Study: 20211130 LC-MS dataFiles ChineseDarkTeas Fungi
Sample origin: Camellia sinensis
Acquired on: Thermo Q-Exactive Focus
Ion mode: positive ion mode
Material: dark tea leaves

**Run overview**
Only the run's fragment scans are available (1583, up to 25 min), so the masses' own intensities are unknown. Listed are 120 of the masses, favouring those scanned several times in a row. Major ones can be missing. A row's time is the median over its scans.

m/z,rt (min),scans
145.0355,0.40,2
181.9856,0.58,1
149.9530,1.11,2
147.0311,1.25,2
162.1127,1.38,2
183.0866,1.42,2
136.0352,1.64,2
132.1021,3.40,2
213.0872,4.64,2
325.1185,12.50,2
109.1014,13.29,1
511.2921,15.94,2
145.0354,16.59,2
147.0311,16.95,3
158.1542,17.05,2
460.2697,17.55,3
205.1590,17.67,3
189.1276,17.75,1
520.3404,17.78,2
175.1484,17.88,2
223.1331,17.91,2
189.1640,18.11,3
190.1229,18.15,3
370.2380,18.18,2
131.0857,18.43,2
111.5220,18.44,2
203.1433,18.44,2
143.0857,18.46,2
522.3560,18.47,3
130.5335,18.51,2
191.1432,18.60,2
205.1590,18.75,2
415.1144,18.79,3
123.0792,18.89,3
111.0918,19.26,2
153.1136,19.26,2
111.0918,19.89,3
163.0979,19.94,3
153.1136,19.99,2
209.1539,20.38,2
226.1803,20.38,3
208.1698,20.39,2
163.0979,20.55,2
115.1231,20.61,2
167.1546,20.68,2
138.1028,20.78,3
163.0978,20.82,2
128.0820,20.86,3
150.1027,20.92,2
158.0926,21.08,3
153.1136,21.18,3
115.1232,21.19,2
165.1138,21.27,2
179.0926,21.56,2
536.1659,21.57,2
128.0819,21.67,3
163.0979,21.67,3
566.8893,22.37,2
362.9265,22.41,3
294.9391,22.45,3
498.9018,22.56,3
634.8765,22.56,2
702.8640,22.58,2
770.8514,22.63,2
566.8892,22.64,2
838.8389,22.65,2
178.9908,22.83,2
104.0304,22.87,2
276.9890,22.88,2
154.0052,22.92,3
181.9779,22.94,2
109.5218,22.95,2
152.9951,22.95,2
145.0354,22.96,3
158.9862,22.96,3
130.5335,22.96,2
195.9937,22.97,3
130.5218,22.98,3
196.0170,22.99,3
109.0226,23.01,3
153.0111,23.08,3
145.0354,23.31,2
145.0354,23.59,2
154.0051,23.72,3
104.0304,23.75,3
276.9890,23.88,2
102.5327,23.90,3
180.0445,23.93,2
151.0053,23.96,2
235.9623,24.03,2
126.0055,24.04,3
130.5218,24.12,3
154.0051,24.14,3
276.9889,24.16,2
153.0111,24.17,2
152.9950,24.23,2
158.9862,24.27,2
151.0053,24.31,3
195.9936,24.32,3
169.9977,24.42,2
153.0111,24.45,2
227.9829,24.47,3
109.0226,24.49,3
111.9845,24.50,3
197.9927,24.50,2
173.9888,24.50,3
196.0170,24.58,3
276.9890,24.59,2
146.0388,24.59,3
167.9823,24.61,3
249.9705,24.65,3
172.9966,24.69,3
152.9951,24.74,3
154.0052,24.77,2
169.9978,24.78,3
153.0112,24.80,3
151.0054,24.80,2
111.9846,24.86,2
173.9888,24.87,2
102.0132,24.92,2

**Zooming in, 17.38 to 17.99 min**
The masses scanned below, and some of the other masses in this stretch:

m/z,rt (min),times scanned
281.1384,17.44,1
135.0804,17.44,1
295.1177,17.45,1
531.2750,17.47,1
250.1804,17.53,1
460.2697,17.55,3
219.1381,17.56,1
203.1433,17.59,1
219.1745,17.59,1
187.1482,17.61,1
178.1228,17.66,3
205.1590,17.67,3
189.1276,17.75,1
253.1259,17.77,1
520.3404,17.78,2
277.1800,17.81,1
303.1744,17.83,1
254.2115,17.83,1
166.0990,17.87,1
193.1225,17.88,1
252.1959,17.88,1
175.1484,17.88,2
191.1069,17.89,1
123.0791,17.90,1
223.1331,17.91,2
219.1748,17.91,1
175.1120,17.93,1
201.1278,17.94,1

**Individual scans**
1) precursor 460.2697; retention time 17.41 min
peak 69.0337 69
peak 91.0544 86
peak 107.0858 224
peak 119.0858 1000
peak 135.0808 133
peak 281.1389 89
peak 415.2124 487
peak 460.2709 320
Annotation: Ion formula probably C26H38NO6+. A better scan would help confirm this.
Assigned peaks: 460.2709: precursor; 415.2124: C24H31O6+; 281.1389: C15H21O5+; 135.0808: C9H11O+; 119.0858: C9H11+; 107.0858: C8H11+; 91.0544: C7H7+; 69.0337: C4H5O+

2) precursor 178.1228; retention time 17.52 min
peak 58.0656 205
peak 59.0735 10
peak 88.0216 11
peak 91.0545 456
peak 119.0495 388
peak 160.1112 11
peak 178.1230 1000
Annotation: The ion is C11H16NO+.
Structure candidates for C11H16NO [M]+, most likely first: (3-formylphenyl)methyl-trimethylazanium, C[N+](C)(C)Cc1cccc(C=O)c1: 34%; (2-formylphenyl)methyl-trimethylazanium, C[N+](C)(C)Cc1ccccc1C=O: 27%; trimethyl(phenacyl)azanium, C[N+](C)(C)CC(=O)c1ccccc1: 16%; (4-formylphenyl)methyl-trimethylazanium, C[N+](C)(C)Cc1ccc(C=O)cc1: 4%; not listed: 19%
Assigned peaks: 178.1230: precursor; 119.0495: C8H7O+; 91.0545: C7H7+; 58.0656: C3H8N+

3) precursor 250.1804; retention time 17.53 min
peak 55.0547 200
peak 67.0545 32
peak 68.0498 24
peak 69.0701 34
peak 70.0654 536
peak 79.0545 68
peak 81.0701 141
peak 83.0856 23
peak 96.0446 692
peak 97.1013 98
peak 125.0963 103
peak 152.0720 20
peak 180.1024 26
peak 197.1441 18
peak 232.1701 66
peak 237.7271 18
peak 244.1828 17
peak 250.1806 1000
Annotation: Tentatively 1-(2,3-dihydro-1H-pyrrol-1-yl)-2-methyldec-8-ene-1,3-dione, CC=CCCCCC(=O)C(C)C(=O)N1C=CCC1 (C15H23NO2, [M+H]+). Class: Organooxygen compounds.
Structure candidates for C15H23NO2 [M+H]+, most likely first: 1-(2,3-dihydro-1H-pyrrol-1-yl)-2-methyldec-8-ene-1,3-dione, CC=CCCCCC(=O)C(C)C(=O)N1C=CCC1: 50%; not listed: 50%
Assigned peaks: 250.1806: precursor; 232.1701: C15H22NO+; 125.0963: C8H13O+; 97.1013: C7H13+; 96.0446: C5H6NO+; 81.0701: C6H9+; 79.0545: C6H7+; 70.0654: C4H8N+; 69.0701: C5H9+; 67.0545: C5H7+; 55.0547: C4H7+

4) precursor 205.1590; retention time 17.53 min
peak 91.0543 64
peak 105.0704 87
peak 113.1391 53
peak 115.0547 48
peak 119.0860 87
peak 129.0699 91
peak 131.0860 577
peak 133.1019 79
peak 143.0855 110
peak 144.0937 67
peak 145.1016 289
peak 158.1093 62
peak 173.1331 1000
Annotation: The ion is C14H21O+.
Assigned peaks: 173.1331: C13H17+; 145.1016: C11H13+; 143.0855: C11H11+; 133.1019: C10H13+; 131.0860: C10H11+; 119.0860: C9H11+; 105.0704: C8H9+; 91.0543: C7H7+

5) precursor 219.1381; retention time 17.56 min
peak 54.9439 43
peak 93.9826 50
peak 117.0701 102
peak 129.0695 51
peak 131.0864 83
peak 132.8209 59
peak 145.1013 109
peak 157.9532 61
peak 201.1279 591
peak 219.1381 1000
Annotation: [M+H]+ of C14H18O2; a weak lead is Pterosin B, Cc1cc2c(c(C)c1CCO)C(=O)C(C)C2 or something close to it.
Structure candidates for C14H18O2 [M+H]+, most likely first: Pterosin B, Cc1cc2c(c(C)c1CCO)C(=O)C(C)C2: 43%; 5-ethyl-3-hydroxy-3,8-dimethyl-1,2-dihydroazulen-6-one, CCc1cc2c(c(C)cc1=O)CCC2(C)O: 3%; not listed: 54%
Assigned peaks: 219.1381: precursor; 201.1279: C14H17O+; 145.1013: C11H13+; 131.0864: C10H11+; 129.0695: C10H9+; 117.0701: C9H9+

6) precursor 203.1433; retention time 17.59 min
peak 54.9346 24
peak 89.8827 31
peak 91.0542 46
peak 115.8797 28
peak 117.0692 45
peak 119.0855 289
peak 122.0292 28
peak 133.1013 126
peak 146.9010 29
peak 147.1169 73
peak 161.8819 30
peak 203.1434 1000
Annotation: The ion is C14H19O+.
Assigned peaks: 203.1434: precursor; 147.1169: C11H15+; 133.1013: C10H13+; 119.0855: C9H11+; 117.0692: C9H9+; 91.0542: C7H7+

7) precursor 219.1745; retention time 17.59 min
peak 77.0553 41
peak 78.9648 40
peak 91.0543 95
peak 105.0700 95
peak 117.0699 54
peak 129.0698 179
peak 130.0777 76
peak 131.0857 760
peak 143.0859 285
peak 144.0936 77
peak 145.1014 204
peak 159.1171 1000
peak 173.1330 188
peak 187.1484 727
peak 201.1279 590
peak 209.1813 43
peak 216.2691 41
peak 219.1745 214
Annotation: The ion is C15H23O+.
Assigned peaks: 219.1745: precursor; 187.1484: C14H19+; 173.1330: C13H17+; 159.1171: C12H15+; 145.1014: C11H13+; 131.0857: C10H11+; 117.0699: C9H9+; 105.0700: C8H9+; 91.0543: C7H7+

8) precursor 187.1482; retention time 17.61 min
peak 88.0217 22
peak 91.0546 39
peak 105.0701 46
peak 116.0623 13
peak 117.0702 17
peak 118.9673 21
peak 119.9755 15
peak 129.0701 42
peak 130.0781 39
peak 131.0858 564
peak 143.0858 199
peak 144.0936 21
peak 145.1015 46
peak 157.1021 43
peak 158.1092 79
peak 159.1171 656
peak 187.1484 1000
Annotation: The ion is C14H19+.
Assigned peaks: 187.1484: precursor; 159.1171: C12H15+; 158.1092: C12H14+•; 157.1021: C12H13+; 145.1015: C11H13+; 143.0858: C11H11+; 131.0858: C10H11+; 129.0701: C10H9+; 105.0701: C8H9+; 91.0546: C7H7+

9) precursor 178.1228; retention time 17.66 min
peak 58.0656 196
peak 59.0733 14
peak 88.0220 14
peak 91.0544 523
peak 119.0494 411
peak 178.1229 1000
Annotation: The ion is C11H16NO+.
Structure candidates for C11H16NO [M]+, most likely first: (3-formylphenyl)methyl-trimethylazanium, C[N+](C)(C)Cc1cccc(C=O)c1: 34%; (2-formylphenyl)methyl-trimethylazanium, C[N+](C)(C)Cc1ccccc1C=O: 27%; trimethyl(phenacyl)azanium, C[N+](C)(C)CC(=O)c1ccccc1: 16%; (4-formylphenyl)methyl-trimethylazanium, C[N+](C)(C)Cc1ccc(C=O)cc1: 4%; not listed: 19%
Assigned peaks: 178.1229: precursor; 119.0494: C8H7O+; 91.0544: C7H7+; 58.0656: C3H8N+

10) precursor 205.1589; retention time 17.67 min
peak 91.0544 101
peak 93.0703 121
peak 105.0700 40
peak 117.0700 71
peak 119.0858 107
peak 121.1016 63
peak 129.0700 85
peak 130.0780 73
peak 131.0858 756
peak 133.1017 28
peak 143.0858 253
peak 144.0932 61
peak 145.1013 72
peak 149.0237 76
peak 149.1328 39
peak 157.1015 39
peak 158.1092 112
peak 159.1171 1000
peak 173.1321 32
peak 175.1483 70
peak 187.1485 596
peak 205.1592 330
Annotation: The ion is C14H21O+.
Assigned peaks: 205.1592: precursor; 187.1485: C14H19+; 175.1483: C13H19+; 159.1171: C12H15+; 158.1092: C12H14+•; 145.1013: C11H13+; 143.0858: C11H11+; 131.0858: C10H11+; 121.1016: C9H13+; 119.0858: C9H11+; 117.0700: C9H9+; 105.0700: C8H9+; 93.0703: C7H9+; 91.0544: C7H7+

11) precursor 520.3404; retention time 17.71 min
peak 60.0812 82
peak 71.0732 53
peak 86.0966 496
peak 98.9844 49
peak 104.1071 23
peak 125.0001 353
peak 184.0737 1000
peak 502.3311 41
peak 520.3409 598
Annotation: [M+H]+ of LPC 18:2, C26H50NO7P (rule-based lipid annotation).
Assigned peaks: 520.3409: precursor; 502.3311: C26H49NO6P+; 184.0737: C5H15NO4P+; 125.0001: C2H6O4P+; 98.9844: H4O4P+; 86.0966: C5H12N+; 60.0812: C3H10N+

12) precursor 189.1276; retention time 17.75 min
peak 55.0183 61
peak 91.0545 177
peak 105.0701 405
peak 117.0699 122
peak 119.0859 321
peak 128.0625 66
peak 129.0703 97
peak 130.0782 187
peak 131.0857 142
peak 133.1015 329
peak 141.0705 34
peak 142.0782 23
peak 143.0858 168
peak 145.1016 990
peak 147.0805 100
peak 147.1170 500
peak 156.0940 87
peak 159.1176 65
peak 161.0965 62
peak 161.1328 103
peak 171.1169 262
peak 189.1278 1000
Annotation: The ion is C13H17O+.
Assigned peaks: 189.1278: precursor; 171.1169: C13H15+; 161.1328: C12H17+; 161.0965: C11H13O+; 159.1176: C12H15+; 147.1170: C11H15+; 147.0805: C10H11O+; 145.1016: C11H13+; 143.0858: C11H11+; 133.1015: C10H13+; 131.0857: C10H11+; 130.0782: C10H10+•; 129.0703: C10H9+; 119.0859: C9H11+; 117.0699: C9H9+; 105.0701: C8H9+; 91.0545: C7H7+; 55.0183: C3H3O+

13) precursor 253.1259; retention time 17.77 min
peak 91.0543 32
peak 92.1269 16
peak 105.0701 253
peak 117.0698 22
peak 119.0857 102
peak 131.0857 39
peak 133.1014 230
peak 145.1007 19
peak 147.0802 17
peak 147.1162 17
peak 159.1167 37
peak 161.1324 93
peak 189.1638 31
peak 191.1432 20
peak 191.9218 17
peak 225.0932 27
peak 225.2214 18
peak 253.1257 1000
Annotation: The ion is C14H21O2S+.
Assigned peaks: 253.1257: precursor; 191.1432: C13H19O+; 189.1638: C14H21+; 161.1324: C12H17+; 159.1167: C12H15+; 147.1162: C11H15+; 147.0802: C10H11O+; 145.1007: C11H13+; 133.1014: C10H13+; 131.0857: C10H11+; 119.0857: C9H11+; 117.0698: C9H9+; 105.0701: C8H9+; 91.0543: C7H7+

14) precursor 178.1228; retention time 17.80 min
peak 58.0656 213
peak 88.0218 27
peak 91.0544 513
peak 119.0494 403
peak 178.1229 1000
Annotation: The ion is C11H16NO+.
Structure candidates for C11H16NO [M]+, most likely first: (3-formylphenyl)methyl-trimethylazanium, C[N+](C)(C)Cc1cccc(C=O)c1: 34%; (2-formylphenyl)methyl-trimethylazanium, C[N+](C)(C)Cc1ccccc1C=O: 27%; trimethyl(phenacyl)azanium, C[N+](C)(C)CC(=O)c1ccccc1: 16%; (4-formylphenyl)methyl-trimethylazanium, C[N+](C)(C)Cc1ccc(C=O)cc1: 4%; not listed: 19%
Assigned peaks: 178.1229: precursor; 119.0494: C8H7O+; 91.0544: C7H7+; 58.0656: C3H8N+

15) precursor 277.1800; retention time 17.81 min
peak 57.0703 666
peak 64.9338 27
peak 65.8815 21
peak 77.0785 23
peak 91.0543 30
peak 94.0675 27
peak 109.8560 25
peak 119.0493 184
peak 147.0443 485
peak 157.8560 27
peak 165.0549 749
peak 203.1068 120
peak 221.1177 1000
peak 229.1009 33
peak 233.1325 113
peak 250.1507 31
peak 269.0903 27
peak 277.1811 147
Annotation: The ion is C17H25O3+. Class: Cinnamic acids and derivatives.
Assigned peaks: 277.1811: precursor; 221.1177: C13H17O3+; 203.1068: C13H15O2+; 165.0549: C9H9O3+; 147.0443: C9H7O2+; 119.0493: C8H7O+; 57.0703: C4H9+

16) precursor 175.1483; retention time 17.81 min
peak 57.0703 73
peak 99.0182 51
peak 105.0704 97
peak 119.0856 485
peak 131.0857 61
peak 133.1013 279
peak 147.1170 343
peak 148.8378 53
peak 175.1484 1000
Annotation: The ion is C13H19+.
Assigned peaks: 175.1484: precursor; 147.1170: C11H15+; 133.1013: C10H13+; 131.0857: C10H11+; 119.0856: C9H11+; 105.0704: C8H9+; 57.0703: C4H9+

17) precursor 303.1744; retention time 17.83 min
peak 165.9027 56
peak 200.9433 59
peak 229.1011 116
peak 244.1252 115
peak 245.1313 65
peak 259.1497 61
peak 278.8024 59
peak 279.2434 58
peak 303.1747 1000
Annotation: The ion is C22H23O+. A better scan would help confirm this.

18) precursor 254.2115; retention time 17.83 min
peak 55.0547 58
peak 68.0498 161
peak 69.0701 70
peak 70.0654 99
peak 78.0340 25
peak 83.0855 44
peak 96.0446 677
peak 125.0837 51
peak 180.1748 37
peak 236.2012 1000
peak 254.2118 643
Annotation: The ion is C15H28NO2+.
Assigned peaks: 254.2118: precursor; 236.2012: C15H26NO+; 96.0446: C5H6NO+; 83.0855: C6H11+; 70.0654: C4H8N+; 69.0701: C5H9+; 68.0498: C4H6N+; 55.0547: C4H7+

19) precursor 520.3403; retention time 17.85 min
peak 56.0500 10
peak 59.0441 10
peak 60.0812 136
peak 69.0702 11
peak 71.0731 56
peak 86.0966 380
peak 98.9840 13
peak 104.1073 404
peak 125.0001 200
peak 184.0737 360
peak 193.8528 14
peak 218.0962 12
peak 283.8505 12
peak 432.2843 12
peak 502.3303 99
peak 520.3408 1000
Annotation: [M+H]+ of LPC 18:2, C26H50NO7P (rule-based lipid annotation).
Assigned peaks: 520.3408: precursor; 502.3303: C26H49NO6P+; 184.0737: C5H15NO4P+; 125.0001: C2H6O4P+; 104.1073: C5H14NO+; 86.0966: C5H12N+; 60.0812: C3H10N+

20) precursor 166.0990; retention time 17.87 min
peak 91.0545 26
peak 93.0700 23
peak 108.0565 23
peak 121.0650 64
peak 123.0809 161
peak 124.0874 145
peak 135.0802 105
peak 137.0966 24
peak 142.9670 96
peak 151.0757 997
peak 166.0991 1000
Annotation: Mass differences fit C2H2O to 124.0874. By mass alone: 151.0757 C9H11O2+, 124.0874 C6H10N3+, 123.0809 C8H11O+, 121.0650 C8H9O+.

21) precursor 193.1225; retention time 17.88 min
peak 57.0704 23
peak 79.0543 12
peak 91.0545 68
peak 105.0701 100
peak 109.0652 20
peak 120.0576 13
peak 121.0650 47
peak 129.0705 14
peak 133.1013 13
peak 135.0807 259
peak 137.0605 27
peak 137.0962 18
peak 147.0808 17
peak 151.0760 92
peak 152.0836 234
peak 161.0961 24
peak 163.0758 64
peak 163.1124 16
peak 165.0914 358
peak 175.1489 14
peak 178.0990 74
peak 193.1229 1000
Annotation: The ion is C12H17O2+.
Structure candidates for C12H16O2 [M+H]+, most likely first: 1,3-dimethoxy-2-methyl-5-prop-2-enylbenzene, C=CCc1cc(OC)c(C)c(OC)c1: 15%; 1,4-dimethoxy-2-methyl-5-prop-2-enylbenzene, C=CCc1cc(OC)c(C)cc1OC: 5%; 1,5-dimethoxy-3-methyl-2-prop-2-enylbenzene, C=CCc1c(C)cc(OC)cc1OC: 4%; 1,3-dimethoxy-5-methyl-2-prop-2-enylbenzene, C=CCc1c(OC)cc(C)cc1OC: 3%; not listed: 73%
Assigned peaks: 193.1229: precursor; 178.0990: C11H14O2+•; 165.0914: C10H13O2+; 163.1124: C11H15O+; 163.0758: C10H11O2+; 161.0961: C11H13O+; 152.0836: C9H12O2+•; 151.0760: C9H11O2+; 147.0808: C10H11O+; 137.0962: C9H13O+; 137.0605: C8H9O2+; 135.0807: C9H11O+; 121.0650: C8H9O+; 109.0652: C7H9O+; 105.0701: C8H9+; 91.0545: C7H7+; 57.0704: C4H9+

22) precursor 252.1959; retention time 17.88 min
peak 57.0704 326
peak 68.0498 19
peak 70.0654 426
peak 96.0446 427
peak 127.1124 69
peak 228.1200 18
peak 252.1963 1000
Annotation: The ion is C15H26NO2+.
Assigned peaks: 252.1963: precursor; 127.1124: C8H15O+; 96.0446: C5H6NO+; 70.0654: C4H8N+; 68.0498: C4H6N+; 57.0704: C4H9+

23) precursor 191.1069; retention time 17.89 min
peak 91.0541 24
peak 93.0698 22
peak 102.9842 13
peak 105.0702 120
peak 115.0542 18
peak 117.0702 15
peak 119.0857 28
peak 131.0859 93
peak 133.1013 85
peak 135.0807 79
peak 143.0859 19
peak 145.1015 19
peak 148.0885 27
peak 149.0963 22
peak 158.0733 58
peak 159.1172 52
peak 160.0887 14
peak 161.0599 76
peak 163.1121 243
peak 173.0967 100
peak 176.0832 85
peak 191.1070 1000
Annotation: The ion is C12H15O2+.
Assigned peaks: 191.1070: precursor; 176.0832: C11H12O2+•; 173.0967: C12H13O+; 163.1121: C11H15O+; 161.0599: C10H9O2+; 158.0733: C11H10O+•; 149.0963: C10H13O+; 148.0885: C10H12O+•; 145.1015: C11H13+; 143.0859: C11H11+; 135.0807: C9H11O+; 133.1013: C10H13+; 131.0859: C10H11+; 119.0857: C9H11+; 117.0702: C9H9+; 115.0542: C9H7+; 105.0702: C8H9+; 93.0698: C7H9+; 91.0541: C7H7+

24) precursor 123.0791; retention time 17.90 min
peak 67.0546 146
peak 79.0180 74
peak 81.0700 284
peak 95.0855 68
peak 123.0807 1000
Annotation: The ion is C8H11O+.
Assigned peaks: 123.0807: precursor; 95.0855: C7H11+; 81.0700: C6H9+; 79.0180: C5H3O+; 67.0546: C5H7+

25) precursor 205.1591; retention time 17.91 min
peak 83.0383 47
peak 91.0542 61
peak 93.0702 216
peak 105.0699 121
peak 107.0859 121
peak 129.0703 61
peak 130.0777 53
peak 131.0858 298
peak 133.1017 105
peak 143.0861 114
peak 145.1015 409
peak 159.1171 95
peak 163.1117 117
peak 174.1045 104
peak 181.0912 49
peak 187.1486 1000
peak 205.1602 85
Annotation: The ion is C14H21O+.
Assigned peaks: 205.1602: precursor; 187.1486: C14H19+; 163.1117: C11H15O+; 159.1171: C12H15+; 145.1015: C11H13+; 143.0861: C11H11+; 133.1017: C10H13+; 131.0858: C10H11+; 107.0859: C8H11+; 105.0699: C8H9+; 93.0702: C7H9+; 91.0542: C7H7+

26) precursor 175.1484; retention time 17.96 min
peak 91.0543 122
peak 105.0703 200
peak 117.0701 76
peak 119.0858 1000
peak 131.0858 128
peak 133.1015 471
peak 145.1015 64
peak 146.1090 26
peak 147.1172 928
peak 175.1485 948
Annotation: The ion is C13H19+.
Assigned peaks: 175.1485: precursor; 147.1172: C11H15+; 145.1015: C11H13+; 133.1015: C10H13+; 131.0858: C10H11+; 119.0858: C9H11+; 117.0701: C9H9+; 105.0703: C8H9+; 91.0543: C7H7+

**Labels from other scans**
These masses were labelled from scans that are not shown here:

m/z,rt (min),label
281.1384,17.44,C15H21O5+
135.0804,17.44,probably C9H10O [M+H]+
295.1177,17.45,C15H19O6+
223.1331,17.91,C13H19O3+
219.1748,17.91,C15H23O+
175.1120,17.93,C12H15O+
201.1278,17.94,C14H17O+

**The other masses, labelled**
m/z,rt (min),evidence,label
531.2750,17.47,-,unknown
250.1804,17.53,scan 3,"tentatively 1-(2,3-dihydro-1H-pyrrol-1-yl)-2-methyldec-8-ene-1,3-dione, C15H23NO2 [M+H]+"
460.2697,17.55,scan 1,tentatively C26H38NO6+
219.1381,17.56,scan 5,"tentatively Pterosin B or an isomer, C14H18O2 [M+H]+"
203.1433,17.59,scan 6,C14H19O+
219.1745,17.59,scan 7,C15H23O+
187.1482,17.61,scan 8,C14H19+
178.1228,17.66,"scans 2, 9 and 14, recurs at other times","C11H16NO+ (perhaps background, or a peak's tail)"
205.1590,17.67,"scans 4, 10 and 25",C14H21O+
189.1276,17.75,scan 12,C13H17O+
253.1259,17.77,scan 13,C14H21O2S+
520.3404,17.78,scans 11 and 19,"LPC 18:2, C26H50NO7P [M+H]+"
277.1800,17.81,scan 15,C17H25O3+
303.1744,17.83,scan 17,probably C22H23O+
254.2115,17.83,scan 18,C15H28NO2+
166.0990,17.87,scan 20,unknown
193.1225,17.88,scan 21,C12H17O2+
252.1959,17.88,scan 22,C15H26NO2+
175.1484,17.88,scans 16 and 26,C13H19+
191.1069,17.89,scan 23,C12H15O2+
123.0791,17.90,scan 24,C8H11O+